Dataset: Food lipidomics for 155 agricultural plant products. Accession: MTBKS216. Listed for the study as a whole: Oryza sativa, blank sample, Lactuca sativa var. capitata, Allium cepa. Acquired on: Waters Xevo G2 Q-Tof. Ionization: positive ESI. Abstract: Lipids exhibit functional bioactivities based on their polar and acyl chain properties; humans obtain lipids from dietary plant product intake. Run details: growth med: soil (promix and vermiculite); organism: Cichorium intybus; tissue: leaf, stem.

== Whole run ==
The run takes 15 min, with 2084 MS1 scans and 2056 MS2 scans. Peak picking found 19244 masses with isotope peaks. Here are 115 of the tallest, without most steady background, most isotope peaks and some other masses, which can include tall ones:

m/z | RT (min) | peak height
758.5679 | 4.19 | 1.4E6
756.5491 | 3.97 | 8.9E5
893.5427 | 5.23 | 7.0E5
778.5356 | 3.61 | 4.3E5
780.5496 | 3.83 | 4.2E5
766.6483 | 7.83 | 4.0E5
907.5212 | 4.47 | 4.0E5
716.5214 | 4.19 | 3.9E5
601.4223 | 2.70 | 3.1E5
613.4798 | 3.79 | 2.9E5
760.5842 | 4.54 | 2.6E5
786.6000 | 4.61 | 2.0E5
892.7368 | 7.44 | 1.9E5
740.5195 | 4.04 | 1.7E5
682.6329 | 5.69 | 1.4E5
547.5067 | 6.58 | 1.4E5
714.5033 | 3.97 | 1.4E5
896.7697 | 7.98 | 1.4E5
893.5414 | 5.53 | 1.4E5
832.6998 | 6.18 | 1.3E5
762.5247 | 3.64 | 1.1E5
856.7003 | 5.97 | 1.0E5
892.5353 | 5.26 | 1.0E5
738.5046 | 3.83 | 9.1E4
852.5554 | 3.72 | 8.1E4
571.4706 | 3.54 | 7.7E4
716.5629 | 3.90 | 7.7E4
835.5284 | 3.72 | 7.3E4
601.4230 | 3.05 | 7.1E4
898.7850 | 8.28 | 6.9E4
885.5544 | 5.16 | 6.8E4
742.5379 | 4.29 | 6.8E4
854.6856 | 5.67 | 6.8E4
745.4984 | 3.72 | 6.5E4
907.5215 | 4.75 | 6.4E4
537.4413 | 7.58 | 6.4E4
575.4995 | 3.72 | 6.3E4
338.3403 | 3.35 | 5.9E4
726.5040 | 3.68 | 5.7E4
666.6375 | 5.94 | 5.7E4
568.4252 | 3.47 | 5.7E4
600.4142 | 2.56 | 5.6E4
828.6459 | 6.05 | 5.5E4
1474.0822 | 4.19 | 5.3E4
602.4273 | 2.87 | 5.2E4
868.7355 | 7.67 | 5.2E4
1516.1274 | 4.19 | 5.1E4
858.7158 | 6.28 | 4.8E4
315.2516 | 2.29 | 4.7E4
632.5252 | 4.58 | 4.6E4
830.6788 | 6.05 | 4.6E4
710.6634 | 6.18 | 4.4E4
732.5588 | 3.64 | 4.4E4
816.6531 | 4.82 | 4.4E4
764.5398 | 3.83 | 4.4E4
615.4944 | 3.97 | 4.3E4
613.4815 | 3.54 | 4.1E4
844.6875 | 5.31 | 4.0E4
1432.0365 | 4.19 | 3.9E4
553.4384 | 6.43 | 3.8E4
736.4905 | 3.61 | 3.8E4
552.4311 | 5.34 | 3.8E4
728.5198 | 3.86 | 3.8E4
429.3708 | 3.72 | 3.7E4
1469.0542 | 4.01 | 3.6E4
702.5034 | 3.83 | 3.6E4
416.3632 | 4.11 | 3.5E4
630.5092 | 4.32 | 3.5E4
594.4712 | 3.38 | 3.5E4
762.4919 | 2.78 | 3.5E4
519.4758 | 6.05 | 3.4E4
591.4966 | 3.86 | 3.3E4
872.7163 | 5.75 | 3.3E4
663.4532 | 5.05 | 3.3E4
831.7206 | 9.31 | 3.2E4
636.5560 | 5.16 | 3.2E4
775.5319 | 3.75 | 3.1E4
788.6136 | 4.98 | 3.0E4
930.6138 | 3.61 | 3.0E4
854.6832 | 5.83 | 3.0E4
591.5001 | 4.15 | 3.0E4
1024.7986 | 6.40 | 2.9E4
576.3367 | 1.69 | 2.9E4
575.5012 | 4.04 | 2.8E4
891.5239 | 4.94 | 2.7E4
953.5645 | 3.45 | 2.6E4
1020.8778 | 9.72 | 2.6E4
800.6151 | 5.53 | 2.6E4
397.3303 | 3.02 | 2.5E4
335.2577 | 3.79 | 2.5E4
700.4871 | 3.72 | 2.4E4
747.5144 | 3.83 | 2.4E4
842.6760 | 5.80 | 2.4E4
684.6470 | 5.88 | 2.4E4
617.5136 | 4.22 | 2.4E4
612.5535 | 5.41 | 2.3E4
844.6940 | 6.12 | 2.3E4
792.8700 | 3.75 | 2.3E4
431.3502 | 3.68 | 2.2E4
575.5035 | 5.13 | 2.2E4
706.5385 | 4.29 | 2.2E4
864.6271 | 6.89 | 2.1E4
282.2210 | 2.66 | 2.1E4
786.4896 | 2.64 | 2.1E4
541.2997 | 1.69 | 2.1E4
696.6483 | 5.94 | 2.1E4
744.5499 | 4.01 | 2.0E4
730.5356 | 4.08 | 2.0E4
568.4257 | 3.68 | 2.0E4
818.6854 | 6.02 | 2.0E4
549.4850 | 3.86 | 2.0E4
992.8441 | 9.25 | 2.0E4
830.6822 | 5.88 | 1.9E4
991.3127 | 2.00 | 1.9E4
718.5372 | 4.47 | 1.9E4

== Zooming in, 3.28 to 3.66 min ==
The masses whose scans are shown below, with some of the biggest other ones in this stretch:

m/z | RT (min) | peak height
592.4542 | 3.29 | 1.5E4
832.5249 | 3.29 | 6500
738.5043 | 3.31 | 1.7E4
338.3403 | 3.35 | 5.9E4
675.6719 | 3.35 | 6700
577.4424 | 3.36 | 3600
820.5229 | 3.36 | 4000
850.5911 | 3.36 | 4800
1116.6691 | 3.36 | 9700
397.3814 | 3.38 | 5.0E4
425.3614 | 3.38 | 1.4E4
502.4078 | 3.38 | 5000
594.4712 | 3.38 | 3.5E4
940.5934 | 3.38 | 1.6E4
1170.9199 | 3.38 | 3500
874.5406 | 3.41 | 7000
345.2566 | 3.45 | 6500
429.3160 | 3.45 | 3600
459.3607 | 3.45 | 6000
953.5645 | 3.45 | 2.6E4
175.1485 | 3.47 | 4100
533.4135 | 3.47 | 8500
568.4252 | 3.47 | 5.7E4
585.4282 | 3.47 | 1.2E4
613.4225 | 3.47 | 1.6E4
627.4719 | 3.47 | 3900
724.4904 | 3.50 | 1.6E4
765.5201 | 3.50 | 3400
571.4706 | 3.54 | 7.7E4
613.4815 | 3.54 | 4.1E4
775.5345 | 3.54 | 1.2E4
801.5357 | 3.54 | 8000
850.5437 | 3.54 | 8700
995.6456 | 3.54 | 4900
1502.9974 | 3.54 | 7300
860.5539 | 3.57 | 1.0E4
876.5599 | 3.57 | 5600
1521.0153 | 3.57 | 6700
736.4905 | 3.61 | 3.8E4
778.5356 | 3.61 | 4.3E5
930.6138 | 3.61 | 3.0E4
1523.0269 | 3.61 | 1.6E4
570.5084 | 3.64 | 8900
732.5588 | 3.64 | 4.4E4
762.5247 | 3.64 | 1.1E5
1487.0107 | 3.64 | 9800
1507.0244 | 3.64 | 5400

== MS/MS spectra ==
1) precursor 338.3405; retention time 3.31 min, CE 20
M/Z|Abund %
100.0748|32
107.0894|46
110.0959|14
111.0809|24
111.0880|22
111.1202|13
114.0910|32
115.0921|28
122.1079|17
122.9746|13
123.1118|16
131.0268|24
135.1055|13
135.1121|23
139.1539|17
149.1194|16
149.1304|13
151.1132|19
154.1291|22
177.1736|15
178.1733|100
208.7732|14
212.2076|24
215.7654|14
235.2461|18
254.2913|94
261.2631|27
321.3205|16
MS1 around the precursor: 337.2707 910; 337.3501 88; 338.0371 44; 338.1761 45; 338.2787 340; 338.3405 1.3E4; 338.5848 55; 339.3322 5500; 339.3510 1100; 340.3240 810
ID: Ion formula C22H44NO+; adduct and structure open. This scan alone may not settle the call. Some main peaks are unassigned, so the spectrum may be mixed.

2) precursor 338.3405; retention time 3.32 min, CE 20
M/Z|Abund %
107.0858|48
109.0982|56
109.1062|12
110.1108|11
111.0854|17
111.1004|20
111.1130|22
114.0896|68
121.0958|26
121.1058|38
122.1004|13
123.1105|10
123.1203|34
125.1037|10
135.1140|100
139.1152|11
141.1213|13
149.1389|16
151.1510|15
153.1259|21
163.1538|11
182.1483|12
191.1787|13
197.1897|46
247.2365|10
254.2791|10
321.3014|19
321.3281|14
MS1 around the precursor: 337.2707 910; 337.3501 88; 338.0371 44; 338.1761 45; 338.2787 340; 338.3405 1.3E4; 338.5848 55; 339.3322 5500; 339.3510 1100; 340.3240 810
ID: Best ion formula, uncertain: C22H44NO+. Some main peaks are unassigned, so the spectrum may be mixed.

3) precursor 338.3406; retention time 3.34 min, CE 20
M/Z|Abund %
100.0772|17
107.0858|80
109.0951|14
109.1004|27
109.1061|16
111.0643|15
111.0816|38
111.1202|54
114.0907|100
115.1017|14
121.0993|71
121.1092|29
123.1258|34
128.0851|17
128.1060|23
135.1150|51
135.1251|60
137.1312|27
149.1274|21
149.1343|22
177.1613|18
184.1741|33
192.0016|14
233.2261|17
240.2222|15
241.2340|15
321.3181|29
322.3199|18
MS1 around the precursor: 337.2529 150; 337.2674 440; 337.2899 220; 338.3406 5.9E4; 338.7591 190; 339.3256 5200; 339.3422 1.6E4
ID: Best ion formula, uncertain: C22H44NO+. Some main peaks are unassigned, so the spectrum may be mixed.

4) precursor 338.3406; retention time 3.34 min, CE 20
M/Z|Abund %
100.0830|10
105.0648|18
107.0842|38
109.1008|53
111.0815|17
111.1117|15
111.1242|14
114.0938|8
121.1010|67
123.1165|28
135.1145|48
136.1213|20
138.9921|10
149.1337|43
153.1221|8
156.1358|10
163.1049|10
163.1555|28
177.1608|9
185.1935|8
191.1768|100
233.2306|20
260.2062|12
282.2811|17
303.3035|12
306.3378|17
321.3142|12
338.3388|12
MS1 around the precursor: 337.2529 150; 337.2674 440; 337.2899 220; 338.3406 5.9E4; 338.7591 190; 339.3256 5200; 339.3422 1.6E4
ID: Best ion formula, uncertain: C22H44NO+. Some main peaks are unassigned, so the spectrum may be mixed.

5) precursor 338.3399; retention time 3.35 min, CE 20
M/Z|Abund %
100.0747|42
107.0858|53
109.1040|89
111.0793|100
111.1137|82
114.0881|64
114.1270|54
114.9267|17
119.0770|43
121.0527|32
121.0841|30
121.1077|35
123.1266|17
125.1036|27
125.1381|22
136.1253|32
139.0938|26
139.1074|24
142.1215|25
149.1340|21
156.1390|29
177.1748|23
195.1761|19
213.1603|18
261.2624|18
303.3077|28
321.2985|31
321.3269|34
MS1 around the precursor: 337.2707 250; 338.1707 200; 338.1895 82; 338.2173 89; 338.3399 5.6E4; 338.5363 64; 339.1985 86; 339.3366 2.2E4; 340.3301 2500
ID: Ion formula C22H44NO+; adduct and structure open. This scan alone may not settle the call. Some main peaks are unassigned, so the spectrum may be mixed.

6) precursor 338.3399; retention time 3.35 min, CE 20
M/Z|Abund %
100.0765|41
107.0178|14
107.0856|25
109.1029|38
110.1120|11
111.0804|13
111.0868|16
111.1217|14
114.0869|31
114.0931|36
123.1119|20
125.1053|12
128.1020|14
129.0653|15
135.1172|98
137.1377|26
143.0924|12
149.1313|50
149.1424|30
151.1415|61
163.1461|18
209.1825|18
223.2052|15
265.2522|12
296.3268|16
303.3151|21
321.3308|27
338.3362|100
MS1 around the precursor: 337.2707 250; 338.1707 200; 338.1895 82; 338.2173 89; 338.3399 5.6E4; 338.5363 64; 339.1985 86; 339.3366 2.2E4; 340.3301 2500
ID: By mass alone: 135.1172 C10H15+, 129.0653 C5H9N2O2+, 107.0856 C8H11+, 100.0765 C5H10NO+.

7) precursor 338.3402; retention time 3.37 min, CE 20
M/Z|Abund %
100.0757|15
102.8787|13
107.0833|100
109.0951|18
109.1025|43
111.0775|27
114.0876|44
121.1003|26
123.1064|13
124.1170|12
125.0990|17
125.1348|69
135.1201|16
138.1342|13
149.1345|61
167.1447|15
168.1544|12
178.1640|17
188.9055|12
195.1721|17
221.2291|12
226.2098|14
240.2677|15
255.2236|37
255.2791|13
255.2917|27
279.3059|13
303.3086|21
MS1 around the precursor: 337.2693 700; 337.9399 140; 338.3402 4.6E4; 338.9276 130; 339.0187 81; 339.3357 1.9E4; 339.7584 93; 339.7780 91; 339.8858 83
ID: Best ion formula, uncertain: C22H44NO+. Some main peaks are unassigned, so the spectrum may be mixed.

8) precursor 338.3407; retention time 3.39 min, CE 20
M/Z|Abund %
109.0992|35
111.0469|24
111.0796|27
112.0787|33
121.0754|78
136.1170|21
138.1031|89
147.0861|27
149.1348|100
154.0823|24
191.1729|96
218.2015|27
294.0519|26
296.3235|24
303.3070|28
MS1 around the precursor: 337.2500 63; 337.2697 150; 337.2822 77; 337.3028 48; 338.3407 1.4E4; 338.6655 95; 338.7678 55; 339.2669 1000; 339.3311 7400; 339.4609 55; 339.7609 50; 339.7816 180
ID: Best ion formula, uncertain: C22H44NO+. This scan alone may not settle the call. Some main peaks are unassigned, so the spectrum may be mixed.

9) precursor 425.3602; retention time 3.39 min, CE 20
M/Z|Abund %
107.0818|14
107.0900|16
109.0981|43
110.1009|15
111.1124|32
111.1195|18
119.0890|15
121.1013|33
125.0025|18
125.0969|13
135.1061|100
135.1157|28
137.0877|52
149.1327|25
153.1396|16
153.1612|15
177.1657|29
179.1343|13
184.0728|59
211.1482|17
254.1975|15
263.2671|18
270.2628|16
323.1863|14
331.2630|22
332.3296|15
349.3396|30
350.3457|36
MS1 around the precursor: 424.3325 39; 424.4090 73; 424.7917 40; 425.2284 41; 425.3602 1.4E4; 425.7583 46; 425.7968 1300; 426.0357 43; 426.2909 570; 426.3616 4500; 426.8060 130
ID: By mass alone: 153.1396 C9H17N2+, 149.1327 C11H17+, 125.0969 C8H13O+, 121.1013 C9H13+.

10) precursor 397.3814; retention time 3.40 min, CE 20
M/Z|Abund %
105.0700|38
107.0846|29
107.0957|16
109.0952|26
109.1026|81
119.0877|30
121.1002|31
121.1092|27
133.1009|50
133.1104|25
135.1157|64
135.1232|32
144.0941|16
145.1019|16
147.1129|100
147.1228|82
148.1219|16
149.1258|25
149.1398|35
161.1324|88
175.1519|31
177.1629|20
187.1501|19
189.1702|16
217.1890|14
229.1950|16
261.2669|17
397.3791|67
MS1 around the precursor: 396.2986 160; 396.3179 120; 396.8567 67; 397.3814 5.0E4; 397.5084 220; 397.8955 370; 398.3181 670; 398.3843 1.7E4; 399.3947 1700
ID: By mass alone: 161.1324 C12H17+, 149.1398 C5H17N4O+, 145.1019 C11H13+, 133.1009 C10H13+, 105.0700 C8H9+.

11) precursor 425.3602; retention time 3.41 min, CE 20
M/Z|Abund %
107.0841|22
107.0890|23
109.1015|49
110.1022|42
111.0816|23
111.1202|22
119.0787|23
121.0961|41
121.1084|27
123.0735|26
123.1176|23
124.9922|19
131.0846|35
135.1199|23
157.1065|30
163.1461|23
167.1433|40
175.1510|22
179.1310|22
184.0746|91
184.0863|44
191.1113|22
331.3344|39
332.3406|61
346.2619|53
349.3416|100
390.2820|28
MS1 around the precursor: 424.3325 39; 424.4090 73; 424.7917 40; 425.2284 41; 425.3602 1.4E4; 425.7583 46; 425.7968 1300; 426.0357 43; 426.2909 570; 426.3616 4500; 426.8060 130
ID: By mass alone: 123.1176 C9H15+, 121.0961 C4H13N2O2+, 111.0816 C7H11O+, 109.1015 C8H13+.

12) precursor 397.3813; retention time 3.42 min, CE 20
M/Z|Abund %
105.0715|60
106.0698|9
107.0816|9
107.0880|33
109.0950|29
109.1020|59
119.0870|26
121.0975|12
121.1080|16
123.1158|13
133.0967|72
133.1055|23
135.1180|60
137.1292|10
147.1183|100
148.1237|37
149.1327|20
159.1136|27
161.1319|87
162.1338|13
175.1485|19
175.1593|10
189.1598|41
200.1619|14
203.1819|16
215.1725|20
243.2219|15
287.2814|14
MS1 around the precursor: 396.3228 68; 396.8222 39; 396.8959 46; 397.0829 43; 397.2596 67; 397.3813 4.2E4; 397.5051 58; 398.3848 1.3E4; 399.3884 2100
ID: Best ion formula, uncertain: C29H49+. Possibly formed in the source.

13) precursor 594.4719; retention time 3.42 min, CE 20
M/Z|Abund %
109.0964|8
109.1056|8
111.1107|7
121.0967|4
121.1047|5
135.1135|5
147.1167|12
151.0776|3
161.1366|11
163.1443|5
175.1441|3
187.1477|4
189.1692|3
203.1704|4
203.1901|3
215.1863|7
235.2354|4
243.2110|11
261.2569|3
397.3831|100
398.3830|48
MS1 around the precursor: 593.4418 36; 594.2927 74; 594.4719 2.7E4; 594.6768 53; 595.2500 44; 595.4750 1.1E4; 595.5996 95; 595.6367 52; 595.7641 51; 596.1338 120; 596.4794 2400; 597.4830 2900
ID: [M+NH4]+ of C35H60O6; probably Daucosterol, CCC(CCC(C)C1CCC2C3CC=C4CC(OC5OC(CO)C(O)C(O)C5O)CCC4(C)C3CCC12C)C(C)C or a near isomer. This scan alone may not settle the call. Confidence 0.87.
Peak assignments:
  397.3831: C29H49+
  243.2110: C18H27+
  187.1477: C14H19+
  147.1167: C11H15+
Chance of each structure for C35H60O6 [M+NH4]+:
  Daucosterol, CCC(CCC(C)C1CCC2C3CC=C4CC(OC5OC(CO)C(O)C(O)C5O)CCC4(C)C3CCC12C)C(C)C (0.41)
  CCC(CCC(C)C1CCC2(C)C3CC=C4CC(OC5OC(CO)C(O)C(O)C5O)CCC4C3CCC12C)C(C)C (0.06)
  CCC(CCC(C)C1CCC2C3CC=C4C(OC5OC(CO)C(O)C(O)C5O)CCCC4(C)C3CCC12C)C(C)C (0.06)
  CCC(CCC(C)C1CCC2C3CC=C4CC(OC5C(O)C(O)OC(CO)C5O)CCC4(C)C3CCC12C)C(C)C (0.04)
  none of these (0.43)

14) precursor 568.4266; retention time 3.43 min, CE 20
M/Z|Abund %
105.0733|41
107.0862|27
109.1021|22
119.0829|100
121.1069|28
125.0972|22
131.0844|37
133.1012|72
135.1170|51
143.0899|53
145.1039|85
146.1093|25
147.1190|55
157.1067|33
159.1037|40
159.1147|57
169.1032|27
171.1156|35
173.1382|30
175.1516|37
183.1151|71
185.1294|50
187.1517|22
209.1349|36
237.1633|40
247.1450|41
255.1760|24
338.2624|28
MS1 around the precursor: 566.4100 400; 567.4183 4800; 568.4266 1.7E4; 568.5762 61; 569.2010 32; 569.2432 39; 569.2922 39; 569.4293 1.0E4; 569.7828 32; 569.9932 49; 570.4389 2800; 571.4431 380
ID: By mass alone: 135.1170 C10H15+, 133.1012 C10H13+, 125.0972 C8H13O+, 109.1021 C8H13+, 107.0862 C8H11+.

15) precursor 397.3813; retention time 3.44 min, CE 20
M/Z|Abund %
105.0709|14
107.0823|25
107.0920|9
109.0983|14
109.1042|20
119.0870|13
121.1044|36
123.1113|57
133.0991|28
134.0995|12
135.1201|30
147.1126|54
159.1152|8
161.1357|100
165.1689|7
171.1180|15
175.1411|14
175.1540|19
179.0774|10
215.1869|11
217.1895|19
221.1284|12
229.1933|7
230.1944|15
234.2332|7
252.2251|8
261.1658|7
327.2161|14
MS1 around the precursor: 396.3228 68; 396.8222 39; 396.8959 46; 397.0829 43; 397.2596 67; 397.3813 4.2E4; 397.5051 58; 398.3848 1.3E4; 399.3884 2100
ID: Elutes with scan 13, which has this ion among its fragments, so it may be a piece formed before the scan. Going by this scan only: Best ion formula, uncertain: C29H49+. Possibly formed in the source. Some main peaks are unassigned, so the spectrum may be mixed.

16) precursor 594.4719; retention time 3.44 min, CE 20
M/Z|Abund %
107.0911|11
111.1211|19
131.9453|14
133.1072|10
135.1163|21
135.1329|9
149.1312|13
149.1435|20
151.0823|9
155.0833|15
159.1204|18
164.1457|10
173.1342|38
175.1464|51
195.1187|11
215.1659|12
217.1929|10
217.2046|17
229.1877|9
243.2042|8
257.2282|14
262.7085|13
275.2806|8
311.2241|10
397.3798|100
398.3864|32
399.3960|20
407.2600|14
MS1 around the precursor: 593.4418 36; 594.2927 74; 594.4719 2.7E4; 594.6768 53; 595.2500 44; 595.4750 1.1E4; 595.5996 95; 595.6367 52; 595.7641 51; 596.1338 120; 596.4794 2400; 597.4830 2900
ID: Ion formula C35H64NO6+; adduct and structure open. This scan alone may not settle the call.

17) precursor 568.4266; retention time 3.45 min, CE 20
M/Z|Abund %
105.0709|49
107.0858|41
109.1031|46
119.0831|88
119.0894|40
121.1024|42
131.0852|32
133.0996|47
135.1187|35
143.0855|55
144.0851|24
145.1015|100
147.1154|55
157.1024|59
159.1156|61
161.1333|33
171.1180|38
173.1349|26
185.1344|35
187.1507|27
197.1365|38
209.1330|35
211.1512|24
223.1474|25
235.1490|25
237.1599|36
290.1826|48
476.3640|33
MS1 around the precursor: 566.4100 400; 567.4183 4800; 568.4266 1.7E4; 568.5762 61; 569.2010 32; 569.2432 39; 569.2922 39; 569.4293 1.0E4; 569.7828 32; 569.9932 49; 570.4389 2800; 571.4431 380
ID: By mass alone: 171.1180 C13H15+, 161.1333 C12H17+, 145.1015 C11H13+, 143.0855 C11H11+, 131.0852 C10H11+, 107.0858 C8H11+, 105.0709 C8H9+.

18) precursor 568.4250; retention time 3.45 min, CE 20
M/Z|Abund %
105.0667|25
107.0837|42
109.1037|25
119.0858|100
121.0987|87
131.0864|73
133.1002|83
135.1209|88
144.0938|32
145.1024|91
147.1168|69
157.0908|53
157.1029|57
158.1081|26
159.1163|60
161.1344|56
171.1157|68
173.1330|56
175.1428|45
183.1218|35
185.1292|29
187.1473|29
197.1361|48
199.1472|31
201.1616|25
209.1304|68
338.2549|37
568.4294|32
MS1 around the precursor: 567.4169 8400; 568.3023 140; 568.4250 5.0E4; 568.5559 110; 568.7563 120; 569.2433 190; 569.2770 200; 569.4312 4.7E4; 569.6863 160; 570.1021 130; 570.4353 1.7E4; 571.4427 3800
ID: Best ion formula, uncertain: C40H55O2+. What was isolated is the M+1 isotope of that ion.

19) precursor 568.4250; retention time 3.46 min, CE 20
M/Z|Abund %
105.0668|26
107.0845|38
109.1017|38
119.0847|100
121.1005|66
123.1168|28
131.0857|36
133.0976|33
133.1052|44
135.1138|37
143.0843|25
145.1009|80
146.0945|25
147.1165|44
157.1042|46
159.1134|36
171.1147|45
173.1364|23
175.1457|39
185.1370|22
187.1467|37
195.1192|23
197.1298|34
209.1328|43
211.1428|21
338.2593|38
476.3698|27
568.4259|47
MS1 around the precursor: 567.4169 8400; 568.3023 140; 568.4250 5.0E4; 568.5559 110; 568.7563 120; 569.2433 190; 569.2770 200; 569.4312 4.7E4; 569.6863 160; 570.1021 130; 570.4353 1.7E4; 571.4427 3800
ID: Best ion formula, uncertain: C40H55O2+. What was isolated is the M+1 isotope of that ion.

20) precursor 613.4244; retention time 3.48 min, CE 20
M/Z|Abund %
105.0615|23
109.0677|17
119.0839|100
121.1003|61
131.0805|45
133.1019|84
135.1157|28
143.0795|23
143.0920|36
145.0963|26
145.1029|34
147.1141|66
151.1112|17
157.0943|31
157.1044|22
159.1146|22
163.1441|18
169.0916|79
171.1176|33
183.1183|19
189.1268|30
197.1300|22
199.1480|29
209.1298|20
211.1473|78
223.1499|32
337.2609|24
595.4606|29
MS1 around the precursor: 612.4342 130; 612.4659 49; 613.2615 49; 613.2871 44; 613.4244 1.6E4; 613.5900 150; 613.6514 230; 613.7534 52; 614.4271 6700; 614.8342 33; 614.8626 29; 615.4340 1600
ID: Best ion formula, uncertain: C41H57O4+. This scan alone may not settle the call. Some main peaks are unassigned, so the spectrum may be mixed.

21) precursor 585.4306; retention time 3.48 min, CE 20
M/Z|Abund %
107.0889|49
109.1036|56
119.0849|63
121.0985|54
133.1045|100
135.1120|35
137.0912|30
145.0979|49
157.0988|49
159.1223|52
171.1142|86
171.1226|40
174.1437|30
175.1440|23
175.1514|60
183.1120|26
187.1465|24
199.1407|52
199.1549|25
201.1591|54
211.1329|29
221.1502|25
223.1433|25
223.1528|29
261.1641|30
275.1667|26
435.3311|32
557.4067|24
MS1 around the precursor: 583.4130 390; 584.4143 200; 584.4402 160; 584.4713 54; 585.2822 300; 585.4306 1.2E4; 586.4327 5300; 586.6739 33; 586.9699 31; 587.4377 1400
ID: By mass alone: 135.1120 C5H15N2O2+.

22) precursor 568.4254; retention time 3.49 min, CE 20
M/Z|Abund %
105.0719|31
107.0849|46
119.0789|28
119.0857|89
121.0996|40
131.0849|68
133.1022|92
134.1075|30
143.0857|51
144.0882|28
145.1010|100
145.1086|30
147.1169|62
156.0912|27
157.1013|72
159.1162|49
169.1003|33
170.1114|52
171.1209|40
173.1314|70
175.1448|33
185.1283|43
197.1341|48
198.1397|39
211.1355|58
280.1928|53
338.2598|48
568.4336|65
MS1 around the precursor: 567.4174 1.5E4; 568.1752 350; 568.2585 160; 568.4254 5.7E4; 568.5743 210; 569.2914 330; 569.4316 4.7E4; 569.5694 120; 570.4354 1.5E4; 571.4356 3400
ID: Best ion formula, uncertain: C40H55O2+. What was isolated is the M+1 isotope of that ion.

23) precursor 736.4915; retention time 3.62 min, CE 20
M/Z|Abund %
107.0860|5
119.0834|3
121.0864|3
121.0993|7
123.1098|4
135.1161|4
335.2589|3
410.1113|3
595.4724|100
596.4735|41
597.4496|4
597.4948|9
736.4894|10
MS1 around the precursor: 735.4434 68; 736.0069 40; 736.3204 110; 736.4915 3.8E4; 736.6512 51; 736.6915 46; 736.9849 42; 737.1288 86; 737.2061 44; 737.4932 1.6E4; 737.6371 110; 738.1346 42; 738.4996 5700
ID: Lipid: PE 36:6 (C41H70NO8P, [M+H]+).
Peak assignments:
  736.4894: precursor
  595.4724: C39H63O4+
  135.1161: C10H15+
  107.0860: C8H11+

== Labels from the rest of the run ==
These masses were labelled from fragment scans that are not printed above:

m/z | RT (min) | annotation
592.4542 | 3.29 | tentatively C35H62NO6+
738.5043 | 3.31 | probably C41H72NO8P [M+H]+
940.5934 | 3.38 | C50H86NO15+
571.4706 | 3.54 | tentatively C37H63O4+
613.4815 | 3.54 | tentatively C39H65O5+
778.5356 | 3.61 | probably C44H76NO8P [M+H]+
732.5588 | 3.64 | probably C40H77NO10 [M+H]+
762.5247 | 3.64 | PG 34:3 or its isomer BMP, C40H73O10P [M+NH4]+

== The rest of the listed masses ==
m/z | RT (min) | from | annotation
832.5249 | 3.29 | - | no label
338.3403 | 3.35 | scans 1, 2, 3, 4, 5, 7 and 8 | probably C22H44NO+ (the spectrum may be mixed)
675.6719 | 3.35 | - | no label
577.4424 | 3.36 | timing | probably [M+H]+ of the molecule that gives 594.4712 (likely Daucosterol or an isomer)
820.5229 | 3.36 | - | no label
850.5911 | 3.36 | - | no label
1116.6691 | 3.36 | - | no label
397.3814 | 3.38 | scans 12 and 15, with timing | C29H49+, probably an in-source fragment of the molecule that gives 594.4712 (likely Daucosterol or an isomer)
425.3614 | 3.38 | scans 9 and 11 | no label
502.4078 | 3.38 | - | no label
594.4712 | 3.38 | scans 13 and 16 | likely Daucosterol or an isomer, C35H60O6 [M+NH4]+
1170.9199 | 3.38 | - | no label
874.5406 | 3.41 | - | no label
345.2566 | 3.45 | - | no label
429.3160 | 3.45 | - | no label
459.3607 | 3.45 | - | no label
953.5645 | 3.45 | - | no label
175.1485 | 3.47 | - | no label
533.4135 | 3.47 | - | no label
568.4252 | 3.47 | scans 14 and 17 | no label
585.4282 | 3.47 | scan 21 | no label
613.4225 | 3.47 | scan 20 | tentatively C41H57O4+ (the spectrum may be mixed)
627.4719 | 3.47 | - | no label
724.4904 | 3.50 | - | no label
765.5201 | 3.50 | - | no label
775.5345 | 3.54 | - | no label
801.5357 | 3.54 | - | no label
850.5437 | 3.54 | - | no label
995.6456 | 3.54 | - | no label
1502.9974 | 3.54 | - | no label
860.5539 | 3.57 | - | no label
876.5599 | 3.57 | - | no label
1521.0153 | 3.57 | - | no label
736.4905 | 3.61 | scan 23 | PE 36:6, C41H70NO8P [M+H]+
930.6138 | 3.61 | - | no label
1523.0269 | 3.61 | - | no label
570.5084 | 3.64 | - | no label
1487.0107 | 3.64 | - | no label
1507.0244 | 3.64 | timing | probably [2M+NH4]+ of the molecule that gives 762.5247 (PG 34:3 or its isomer BMP)

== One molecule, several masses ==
- At 3.38 min, 3 masses probably come from one molecule, likely Daucosterol or an isomer (C35H60O6): 594.4712 [M+NH4]+, 577.4424 [M+H]+ and 397.3814 fragment.
- At 3.64 min, 2 masses probably come from one molecule, PG 34:3 or its isomer BMP (C40H73O10P): 762.5247 [M+NH4]+ and 1507.0244 [2M+NH4]+.